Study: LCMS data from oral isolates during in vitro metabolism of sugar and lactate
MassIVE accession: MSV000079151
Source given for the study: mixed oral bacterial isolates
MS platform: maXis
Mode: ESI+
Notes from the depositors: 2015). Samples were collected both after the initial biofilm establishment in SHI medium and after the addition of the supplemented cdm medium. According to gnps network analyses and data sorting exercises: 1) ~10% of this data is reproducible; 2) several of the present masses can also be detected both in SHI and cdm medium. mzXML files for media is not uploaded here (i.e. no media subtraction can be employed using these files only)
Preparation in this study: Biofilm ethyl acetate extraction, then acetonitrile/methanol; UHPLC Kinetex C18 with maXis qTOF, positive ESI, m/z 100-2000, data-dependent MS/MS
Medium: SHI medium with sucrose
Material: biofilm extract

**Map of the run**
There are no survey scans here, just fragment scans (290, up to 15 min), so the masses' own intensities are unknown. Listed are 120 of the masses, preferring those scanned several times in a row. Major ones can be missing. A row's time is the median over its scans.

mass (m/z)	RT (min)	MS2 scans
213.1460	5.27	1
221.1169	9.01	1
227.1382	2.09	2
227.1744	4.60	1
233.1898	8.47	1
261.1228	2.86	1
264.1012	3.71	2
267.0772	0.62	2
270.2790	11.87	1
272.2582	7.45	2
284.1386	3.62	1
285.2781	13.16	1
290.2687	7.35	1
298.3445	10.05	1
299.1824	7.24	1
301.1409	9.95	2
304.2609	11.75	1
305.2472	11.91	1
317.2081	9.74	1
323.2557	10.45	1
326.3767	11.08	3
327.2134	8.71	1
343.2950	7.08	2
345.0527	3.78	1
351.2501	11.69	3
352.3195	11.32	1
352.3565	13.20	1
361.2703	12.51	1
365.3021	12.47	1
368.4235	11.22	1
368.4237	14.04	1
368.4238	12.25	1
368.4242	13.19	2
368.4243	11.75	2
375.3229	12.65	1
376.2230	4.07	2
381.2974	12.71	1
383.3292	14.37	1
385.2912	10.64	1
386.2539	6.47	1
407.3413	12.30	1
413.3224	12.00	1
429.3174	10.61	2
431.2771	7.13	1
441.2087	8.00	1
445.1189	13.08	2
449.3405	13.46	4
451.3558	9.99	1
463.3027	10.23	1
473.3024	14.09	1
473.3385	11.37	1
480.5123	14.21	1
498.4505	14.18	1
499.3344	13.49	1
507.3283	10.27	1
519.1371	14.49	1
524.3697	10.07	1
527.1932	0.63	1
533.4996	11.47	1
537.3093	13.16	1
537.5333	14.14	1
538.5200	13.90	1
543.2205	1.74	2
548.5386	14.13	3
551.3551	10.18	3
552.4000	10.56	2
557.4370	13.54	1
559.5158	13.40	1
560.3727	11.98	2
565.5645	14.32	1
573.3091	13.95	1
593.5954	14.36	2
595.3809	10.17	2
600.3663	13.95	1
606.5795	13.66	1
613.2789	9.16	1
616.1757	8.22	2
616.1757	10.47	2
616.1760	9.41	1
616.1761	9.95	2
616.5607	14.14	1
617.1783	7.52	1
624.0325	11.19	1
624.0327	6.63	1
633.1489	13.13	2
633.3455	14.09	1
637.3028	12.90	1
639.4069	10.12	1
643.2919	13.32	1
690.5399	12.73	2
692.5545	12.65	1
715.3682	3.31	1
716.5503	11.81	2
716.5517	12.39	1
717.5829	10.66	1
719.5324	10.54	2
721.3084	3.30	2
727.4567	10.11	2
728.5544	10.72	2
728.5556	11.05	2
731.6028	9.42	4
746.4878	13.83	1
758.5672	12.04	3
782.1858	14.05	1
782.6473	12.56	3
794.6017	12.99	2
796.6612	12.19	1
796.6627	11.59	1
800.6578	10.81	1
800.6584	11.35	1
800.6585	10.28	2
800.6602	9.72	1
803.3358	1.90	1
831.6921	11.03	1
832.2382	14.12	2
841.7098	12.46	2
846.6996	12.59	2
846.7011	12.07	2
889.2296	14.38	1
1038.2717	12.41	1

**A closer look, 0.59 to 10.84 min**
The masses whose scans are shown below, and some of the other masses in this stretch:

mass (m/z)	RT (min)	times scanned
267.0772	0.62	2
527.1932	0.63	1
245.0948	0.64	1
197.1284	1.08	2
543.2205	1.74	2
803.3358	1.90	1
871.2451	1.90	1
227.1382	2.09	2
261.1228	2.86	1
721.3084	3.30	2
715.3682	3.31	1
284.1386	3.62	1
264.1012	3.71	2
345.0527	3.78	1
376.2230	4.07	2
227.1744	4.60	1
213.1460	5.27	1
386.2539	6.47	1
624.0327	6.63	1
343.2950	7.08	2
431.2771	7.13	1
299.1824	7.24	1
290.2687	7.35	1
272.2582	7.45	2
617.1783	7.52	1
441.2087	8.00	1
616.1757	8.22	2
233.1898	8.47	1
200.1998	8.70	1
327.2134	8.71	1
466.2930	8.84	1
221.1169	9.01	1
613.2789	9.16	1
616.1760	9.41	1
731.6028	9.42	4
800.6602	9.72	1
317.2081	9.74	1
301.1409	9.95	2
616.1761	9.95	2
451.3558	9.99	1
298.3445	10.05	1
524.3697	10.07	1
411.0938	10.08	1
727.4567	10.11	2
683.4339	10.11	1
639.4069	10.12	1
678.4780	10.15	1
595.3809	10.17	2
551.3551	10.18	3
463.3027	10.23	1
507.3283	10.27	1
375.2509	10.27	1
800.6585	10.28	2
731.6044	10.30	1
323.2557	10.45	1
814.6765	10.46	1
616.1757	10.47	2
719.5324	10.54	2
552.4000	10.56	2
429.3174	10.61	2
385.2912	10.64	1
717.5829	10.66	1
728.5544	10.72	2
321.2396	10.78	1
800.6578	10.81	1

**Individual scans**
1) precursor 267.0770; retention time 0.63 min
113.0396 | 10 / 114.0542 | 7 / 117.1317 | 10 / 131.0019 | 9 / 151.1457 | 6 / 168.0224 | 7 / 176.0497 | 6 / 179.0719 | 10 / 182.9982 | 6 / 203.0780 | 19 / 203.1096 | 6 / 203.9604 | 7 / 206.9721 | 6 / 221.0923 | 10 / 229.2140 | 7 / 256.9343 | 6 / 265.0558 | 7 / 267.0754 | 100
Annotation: Tentative composition C10H16N2NaO3S+. A better scan would help confirm this.

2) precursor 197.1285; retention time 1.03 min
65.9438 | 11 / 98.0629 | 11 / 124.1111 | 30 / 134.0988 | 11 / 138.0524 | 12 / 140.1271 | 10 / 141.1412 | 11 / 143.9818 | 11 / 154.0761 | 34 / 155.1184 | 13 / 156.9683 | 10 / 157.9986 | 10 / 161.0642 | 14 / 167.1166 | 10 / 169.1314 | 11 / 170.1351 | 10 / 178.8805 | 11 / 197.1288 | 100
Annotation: Tentative composition C10H17N2O2+. This ion alone may not settle the call.

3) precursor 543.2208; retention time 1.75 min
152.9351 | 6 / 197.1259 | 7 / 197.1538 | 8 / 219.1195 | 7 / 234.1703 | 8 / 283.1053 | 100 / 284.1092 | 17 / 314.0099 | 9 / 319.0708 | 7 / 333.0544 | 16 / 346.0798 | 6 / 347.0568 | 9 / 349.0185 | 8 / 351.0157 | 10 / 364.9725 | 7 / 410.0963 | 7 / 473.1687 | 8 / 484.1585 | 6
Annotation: Composition C28H32N4NaO6+; not identified further. A better scan would help confirm this.
Peaks: 197.1538 C12H21O2+; 219.1195 C9H16N4NaO+; 234.1703 C11H24NO4+; 347.0568 C20H11O6+; 410.0963 C23H17NNaO5+

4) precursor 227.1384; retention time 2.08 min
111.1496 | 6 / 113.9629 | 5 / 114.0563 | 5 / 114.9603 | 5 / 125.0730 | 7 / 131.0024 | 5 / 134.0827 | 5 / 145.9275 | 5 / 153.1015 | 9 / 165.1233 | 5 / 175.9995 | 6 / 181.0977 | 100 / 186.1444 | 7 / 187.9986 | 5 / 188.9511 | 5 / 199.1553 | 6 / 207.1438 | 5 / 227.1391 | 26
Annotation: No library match. Ranked ion formulas (unconfirmed): C11H19N2O3+, score 0.09.

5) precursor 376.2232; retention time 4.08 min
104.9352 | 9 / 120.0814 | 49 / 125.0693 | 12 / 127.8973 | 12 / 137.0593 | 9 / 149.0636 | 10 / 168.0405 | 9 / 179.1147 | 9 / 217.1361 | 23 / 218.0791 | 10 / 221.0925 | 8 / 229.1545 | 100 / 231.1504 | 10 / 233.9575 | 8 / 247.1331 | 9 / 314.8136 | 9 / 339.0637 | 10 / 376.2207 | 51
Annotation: Tentative composition C20H30N3O4+.
Peaks: 120.0814 C8H10N+; 125.0693 C6H9N2O+; 137.0593 C8H9O2+; 168.0405 C6H6N3O3+; 218.0791 C12H12NO3+; 221.0925 C11H13N2O3+; 229.1545 C11H21N2O3+; 231.1504 C14H19N2O+; 247.1331 C15H19O3+; 376.2207 C20H30N3O4+ precursor
Ranked candidates for C20H29N3O4 [M+H]+: Phe-Pro-Ile, CCC(C)C(NC(=O)C1CCCN1C(=O)C(N)Cc1ccccc1)C(=O)O 0.38; CC(C)C(NC(=O)C1CCN(C(=O)C(N)Cc2ccccc2)CC1)C(=O)O 0.07; not listed 0.55

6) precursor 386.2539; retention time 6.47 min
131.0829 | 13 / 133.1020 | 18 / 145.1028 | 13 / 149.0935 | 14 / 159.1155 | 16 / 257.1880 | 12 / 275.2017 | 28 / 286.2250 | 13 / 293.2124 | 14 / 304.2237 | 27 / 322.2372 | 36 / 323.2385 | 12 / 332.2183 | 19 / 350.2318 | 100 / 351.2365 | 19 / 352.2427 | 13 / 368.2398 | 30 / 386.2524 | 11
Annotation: Likely formula C20H35NO6 ([M+H]+, ion C20H36NO6+).
Peaks: 133.1020 C10H13+; 159.1155 C12H15+; 257.1880 C18H25O+; 275.2017 C18H27O2+; 293.2124 C18H29O3+ (loss of C2H7NO3); 322.2372 C19H32NO3+ (loss of CH2O2 + H2O); 350.2318 C20H32NO4+ (loss of 2 H2O); 368.2398 C20H34NO5+ (loss of H2O); 386.2524 C20H36NO6+ precursor

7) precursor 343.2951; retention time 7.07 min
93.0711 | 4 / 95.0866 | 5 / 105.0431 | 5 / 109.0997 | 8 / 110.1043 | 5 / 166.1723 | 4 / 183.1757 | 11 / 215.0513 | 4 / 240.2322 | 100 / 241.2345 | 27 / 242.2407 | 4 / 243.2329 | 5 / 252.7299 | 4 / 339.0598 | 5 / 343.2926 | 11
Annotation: Tentative composition C19H39N2O3+. Class: Carboxylic acids and derivatives.
Peaks: 93.0711 C7H9+; 95.0866 C7H11+; 105.0431 C6H5N2+; 109.0997 C8H13+; 183.1757 C12H23O+; 240.2322 C15H30NO+; 243.2329 C15H31O2+; 343.2926 C19H39N2O3+ precursor

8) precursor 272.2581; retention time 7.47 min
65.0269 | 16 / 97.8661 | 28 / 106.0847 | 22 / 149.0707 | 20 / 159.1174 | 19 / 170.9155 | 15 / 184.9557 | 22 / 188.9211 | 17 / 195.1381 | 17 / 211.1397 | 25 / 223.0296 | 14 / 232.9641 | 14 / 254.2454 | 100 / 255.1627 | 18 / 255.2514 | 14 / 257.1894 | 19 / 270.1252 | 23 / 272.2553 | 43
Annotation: Tentative composition C16H34NO2+. A better scan would help confirm this. Much of the strong signal is not assigned to this ion.

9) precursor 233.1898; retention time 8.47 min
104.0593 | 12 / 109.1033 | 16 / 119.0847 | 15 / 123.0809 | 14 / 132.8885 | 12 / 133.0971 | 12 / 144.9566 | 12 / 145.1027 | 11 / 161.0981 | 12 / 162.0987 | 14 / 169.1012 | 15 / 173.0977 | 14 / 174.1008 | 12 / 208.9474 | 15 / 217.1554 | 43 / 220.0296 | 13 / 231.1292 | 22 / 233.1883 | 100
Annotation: Tentative composition C16H25O+. The call may need more than this one scan. Much of the strong signal is not assigned to this ion.

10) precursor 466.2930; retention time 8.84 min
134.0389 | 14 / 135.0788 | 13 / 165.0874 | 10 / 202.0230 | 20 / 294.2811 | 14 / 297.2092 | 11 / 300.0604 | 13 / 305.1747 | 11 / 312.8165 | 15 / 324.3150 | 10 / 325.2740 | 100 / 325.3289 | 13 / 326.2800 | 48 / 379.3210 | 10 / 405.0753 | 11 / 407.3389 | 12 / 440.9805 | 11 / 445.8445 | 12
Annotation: Level 3: LPE 17:1 | C22H44NO7P | [M+H]+.
Peaks: 135.0788 C9H11O+; 294.2811 C19H36NO+; 325.2740 C20H37O3+

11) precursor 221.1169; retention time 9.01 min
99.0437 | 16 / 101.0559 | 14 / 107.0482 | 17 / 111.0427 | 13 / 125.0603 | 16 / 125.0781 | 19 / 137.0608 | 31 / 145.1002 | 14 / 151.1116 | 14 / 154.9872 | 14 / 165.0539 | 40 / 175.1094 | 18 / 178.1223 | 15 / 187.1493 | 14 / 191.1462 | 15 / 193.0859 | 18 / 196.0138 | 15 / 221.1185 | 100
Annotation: Tentative composition C13H17O3+.
Peaks: 99.0437 C5H7O2+; 107.0482 C7H7O+; 111.0427 C6H7O2+; 125.0603 C7H9O2+ (loss of C6H8O); 137.0608 C8H9O2+ (loss of C5H8O); 145.1002 C11H13+ (loss of C2H4O3); 151.1116 C10H15O+ (loss of C3H2O2); 165.0539 C9H9O3+ (loss of C4H8); 175.1094 C12H15O+ (loss of CH2O2); 193.0859 C11H13O3+ (loss of C2H4); 221.1185 C13H17O3+ precursor

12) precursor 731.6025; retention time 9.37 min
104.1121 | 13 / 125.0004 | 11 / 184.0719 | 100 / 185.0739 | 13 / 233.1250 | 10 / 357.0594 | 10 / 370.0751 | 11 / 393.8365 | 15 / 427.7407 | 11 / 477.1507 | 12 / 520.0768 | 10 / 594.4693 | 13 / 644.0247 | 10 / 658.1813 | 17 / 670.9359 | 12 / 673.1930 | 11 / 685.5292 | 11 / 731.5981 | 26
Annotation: Tentative composition C41H84N2O6P+. A better scan would help confirm this.

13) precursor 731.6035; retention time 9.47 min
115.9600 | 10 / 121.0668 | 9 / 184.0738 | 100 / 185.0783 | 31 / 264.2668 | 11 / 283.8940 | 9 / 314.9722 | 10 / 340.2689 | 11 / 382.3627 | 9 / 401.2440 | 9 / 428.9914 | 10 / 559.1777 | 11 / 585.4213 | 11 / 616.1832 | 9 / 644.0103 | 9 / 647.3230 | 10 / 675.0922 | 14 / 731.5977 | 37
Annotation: Tentative composition C41H84N2O6P+.
Peaks: 264.2668 C18H34N+; 731.5977 C41H84N2O6P+ precursor

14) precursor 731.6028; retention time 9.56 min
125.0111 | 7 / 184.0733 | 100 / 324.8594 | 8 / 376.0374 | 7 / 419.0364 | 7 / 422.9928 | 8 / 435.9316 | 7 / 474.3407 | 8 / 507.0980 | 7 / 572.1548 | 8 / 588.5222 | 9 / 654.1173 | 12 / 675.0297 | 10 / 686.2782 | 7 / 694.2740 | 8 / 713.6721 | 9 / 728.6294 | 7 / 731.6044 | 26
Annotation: Tentative composition C41H84N2O6P+. A better scan would help confirm this.

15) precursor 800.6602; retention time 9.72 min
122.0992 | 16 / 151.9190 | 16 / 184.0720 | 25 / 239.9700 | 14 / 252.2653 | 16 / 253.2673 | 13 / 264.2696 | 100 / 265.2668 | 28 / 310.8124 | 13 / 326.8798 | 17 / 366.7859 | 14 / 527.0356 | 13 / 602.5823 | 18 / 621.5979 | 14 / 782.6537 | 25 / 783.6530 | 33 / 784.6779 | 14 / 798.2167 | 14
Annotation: A weak lead: HexCer 40:1;O3, C46H89NO9, [M+H]+. Much of the strong signal is not assigned to this ion.

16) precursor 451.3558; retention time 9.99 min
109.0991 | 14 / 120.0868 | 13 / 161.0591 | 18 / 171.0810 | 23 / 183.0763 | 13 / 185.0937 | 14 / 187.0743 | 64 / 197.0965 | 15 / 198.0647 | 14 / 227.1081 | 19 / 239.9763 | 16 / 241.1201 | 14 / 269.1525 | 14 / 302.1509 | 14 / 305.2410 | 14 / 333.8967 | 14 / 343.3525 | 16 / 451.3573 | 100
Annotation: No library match. Ranked ion formulas (unconfirmed): C29H48NaO2+, score 0.12.

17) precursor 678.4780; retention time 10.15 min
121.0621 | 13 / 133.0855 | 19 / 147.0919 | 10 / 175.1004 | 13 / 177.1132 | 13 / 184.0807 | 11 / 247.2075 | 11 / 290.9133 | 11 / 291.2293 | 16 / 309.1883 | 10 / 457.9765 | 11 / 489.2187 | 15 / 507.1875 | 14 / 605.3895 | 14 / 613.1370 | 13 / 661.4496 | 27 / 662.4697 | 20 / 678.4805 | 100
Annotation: Tentative composition C35H68NO11+. A better scan would help confirm this.

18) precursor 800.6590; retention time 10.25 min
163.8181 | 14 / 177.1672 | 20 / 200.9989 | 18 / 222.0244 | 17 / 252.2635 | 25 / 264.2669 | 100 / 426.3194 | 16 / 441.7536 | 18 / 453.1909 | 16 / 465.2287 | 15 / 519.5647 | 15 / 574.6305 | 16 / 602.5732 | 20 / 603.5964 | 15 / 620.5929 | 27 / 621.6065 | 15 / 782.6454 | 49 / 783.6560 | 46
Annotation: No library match. Formula: undetermined. Precursor loses H2O to 782.6454, C6H12O6 to 620.5929.

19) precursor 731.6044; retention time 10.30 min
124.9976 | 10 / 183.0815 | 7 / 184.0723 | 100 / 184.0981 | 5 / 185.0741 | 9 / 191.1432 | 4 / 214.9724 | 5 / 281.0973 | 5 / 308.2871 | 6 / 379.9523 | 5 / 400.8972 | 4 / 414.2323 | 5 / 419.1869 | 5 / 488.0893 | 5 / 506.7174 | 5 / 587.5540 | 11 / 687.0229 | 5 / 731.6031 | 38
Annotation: Tentative composition C41H84N2O6P+. Class: Sphingolipids.
Peaks: 124.9976 C4HN2O3+; 183.0815 C13H11O+; 184.0723 C5H15NO4P+; 184.0981 C9H14NO3+; 191.1432 C13H19O+; 731.6031 C41H84N2O6P+ precursor

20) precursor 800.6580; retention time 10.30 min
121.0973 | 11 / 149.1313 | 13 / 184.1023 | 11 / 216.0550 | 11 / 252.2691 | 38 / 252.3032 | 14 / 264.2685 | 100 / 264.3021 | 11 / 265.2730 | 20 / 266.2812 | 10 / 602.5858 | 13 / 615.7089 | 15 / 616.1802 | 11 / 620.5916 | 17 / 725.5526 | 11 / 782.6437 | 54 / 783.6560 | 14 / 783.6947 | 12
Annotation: A weak lead: HexCer 40:1;O3, C46H89NO9, [M+H]+.
Peaks: 149.1313 C11H17+; 252.2691 C17H34N+; 264.2685 C18H34N+; 266.2812 C18H36N+; 602.5858 C40H76NO2+; 620.5916 C40H78NO3+; 782.6437 C46H88NO8+ (loss of H2O)

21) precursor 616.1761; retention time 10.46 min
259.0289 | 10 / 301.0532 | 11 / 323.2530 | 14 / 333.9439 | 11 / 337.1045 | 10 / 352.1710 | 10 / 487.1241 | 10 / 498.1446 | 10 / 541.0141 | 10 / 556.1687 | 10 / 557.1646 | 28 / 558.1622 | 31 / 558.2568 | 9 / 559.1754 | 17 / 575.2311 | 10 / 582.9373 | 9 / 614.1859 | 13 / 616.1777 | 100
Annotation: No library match. Formula: undetermined.

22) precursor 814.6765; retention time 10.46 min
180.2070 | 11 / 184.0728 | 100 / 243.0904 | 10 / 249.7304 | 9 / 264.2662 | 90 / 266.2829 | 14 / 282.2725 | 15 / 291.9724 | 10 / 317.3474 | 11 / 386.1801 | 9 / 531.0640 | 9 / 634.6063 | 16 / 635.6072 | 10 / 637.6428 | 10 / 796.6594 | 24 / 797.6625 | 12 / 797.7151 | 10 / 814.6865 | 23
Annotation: Level 4: C47H93NO7P+.
Peaks: 184.0728 C5H15NO4P+; 264.2662 C18H34N+; 266.2829 C18H36N+; 635.6072 C45H79O+; 796.6594 C47H91NO6P+ (loss of H2O)

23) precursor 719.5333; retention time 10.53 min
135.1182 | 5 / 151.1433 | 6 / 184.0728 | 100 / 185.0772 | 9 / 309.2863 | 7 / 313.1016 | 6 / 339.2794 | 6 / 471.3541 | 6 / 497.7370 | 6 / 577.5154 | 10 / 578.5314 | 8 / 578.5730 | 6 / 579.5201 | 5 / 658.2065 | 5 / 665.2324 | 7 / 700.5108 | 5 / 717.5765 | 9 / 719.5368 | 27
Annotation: A weak lead: PC 30:2, C38H72NO8P, [M+NH4]+.
Peaks: 135.1182 C10H15+; 184.0728 C5H15NO4P+; 309.2863 C19H37N2O+; 578.5314 C33H73NO4P+; 719.5368 C38H76N2O8P+ precursor

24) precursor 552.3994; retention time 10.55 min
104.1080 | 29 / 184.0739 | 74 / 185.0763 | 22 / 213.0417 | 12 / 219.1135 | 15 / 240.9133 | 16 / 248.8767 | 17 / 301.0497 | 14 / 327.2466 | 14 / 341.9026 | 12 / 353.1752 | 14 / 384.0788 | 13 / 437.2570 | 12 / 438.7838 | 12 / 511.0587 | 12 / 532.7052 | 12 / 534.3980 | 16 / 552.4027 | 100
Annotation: Tentative composition C28H59NO7P+. A better scan would help confirm this.

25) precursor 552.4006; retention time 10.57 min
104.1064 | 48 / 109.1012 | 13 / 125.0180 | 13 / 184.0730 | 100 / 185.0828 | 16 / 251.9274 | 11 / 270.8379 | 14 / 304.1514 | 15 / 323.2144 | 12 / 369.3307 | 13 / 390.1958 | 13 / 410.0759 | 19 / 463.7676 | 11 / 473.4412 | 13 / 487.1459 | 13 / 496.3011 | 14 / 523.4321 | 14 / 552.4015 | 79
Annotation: Likely formula C28H58NO7P ([M+H]+, ion C28H59NO7P+). Class: Glycerophospholipids.
Peaks: 104.1064 C5H14NO+; 109.1012 C8H13+; 184.0730 C5H15NO4P+; 304.1514 C10H27NO7P+; 552.4015 C28H59NO7P+ precursor

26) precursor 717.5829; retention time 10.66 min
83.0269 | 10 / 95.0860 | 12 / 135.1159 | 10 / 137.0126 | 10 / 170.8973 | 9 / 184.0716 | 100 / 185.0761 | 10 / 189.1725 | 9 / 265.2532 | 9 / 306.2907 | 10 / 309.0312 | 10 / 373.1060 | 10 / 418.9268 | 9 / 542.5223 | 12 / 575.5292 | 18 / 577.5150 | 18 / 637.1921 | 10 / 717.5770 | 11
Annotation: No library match. Formula: undetermined. By mass alone: 95.0860 C7H11+.

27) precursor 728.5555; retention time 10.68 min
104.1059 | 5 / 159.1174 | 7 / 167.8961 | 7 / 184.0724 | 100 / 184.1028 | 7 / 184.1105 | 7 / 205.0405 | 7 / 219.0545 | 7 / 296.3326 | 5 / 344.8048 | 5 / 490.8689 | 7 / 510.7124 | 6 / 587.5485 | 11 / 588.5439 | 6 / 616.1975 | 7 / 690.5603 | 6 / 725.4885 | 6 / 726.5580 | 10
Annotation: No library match. Ranked ion formulas (unconfirmed): C41H79NO7P+, score 0.10. By mass alone: 104.1059 C5H14NO+.

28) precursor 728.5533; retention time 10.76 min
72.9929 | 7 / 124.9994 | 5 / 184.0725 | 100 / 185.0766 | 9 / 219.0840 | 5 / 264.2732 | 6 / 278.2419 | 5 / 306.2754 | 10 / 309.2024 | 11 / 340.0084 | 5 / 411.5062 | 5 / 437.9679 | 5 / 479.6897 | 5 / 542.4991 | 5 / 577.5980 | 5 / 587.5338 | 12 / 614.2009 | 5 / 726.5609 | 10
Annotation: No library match. Formula: undetermined. Precursor loses C2H8NO4P to 587.5338. By mass alone: 72.9929 C2HO3+.

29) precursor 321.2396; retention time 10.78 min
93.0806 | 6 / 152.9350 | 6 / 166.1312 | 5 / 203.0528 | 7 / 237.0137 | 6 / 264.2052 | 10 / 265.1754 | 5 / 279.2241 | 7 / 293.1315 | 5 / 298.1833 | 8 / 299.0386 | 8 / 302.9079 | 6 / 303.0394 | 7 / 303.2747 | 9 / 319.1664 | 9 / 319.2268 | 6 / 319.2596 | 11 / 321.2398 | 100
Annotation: Tentative composition C18H34NaO3+. This ion alone may not settle the call.

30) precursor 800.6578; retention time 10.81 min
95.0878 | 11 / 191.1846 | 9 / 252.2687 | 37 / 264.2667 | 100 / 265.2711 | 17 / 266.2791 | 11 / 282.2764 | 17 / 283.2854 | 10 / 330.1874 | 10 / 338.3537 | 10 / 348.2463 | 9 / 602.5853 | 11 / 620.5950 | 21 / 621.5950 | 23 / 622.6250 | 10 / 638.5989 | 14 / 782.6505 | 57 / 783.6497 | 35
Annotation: Likely formula C46H89NO9 ([M+H]+, ion C46H90NO9+).
Peaks: 252.2687 C17H34N+; 264.2667 C18H34N+; 282.2764 C18H36NO+; 602.5853 C40H76NO2+; 620.5950 C40H78NO3+; 621.5950 C44H77O+; 622.6250 C44H80N+; 782.6505 C46H88NO8+ (loss of H2O)

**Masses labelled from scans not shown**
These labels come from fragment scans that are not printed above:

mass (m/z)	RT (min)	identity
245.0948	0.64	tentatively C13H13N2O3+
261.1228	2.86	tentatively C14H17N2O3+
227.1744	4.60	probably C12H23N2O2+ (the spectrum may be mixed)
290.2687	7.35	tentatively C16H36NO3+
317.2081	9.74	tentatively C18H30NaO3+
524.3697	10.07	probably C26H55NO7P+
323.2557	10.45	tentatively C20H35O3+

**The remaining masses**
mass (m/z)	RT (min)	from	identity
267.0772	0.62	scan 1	tentatively C10H16N2NaO3S+
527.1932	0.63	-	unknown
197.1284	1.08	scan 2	tentatively C10H17N2O2+
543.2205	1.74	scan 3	probably C28H32N4NaO6+
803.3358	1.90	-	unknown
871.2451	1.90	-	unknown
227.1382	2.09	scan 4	unknown
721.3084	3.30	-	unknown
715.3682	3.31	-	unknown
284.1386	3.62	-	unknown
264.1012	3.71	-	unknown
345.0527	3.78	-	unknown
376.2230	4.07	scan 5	tentatively C20H30N3O4+
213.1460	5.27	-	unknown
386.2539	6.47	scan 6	probably C20H35NO6 [M+H]+
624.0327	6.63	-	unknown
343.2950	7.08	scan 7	tentatively C19H39N2O3+
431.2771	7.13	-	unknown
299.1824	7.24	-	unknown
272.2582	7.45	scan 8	tentatively C16H34NO2+ (the spectrum may be mixed)
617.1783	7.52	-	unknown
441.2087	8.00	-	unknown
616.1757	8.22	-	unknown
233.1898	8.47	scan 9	tentatively C16H25O+ (the spectrum may be mixed)
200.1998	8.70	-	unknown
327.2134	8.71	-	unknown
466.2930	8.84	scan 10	LPE 17:1, C22H44NO7P [M+H]+
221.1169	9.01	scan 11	tentatively C13H17O3+
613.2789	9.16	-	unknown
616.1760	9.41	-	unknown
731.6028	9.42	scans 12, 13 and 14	tentatively C41H84N2O6P+
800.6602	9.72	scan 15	tentatively HexCer 40:1;O3, C46H89NO9 [M+H]+ (the spectrum may be mixed)
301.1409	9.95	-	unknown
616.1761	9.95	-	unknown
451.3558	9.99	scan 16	unknown
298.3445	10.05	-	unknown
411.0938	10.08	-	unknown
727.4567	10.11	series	probably a PEG-type polymer or detergent, in a series 44.026 Da apart in neutral mass
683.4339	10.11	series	probably a PEG-type polymer or detergent, in a series 44.026 Da apart in neutral mass
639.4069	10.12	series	probably a PEG-type polymer or detergent, in a series 44.026 Da apart in neutral mass
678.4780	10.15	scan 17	tentatively C35H68NO11+
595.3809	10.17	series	probably a PEG-type polymer or detergent, in a series 44.026 Da apart in neutral mass
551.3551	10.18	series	probably a PEG-type polymer or detergent, in a series 44.026 Da apart in neutral mass
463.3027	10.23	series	probably a PEG-type polymer or detergent, in a series 44.026 Da apart in neutral mass
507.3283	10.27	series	probably a PEG-type polymer or detergent, in a series 44.026 Da apart in neutral mass
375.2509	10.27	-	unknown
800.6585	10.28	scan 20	tentatively HexCer 40:1;O3, C46H89NO9 [M+H]+
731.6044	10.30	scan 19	tentatively C41H84N2O6P+
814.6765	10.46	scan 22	C47H93NO7P+
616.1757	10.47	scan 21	unknown
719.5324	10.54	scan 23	tentatively PC 30:2, C38H72NO8P [M+NH4]+
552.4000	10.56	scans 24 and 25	probably C28H58NO7P [M+H]+
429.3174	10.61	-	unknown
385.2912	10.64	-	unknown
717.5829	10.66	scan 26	unknown
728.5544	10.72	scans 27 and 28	unknown
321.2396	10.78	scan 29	tentatively C18H34NaO3+
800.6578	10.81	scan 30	probably C46H89NO9 [M+H]+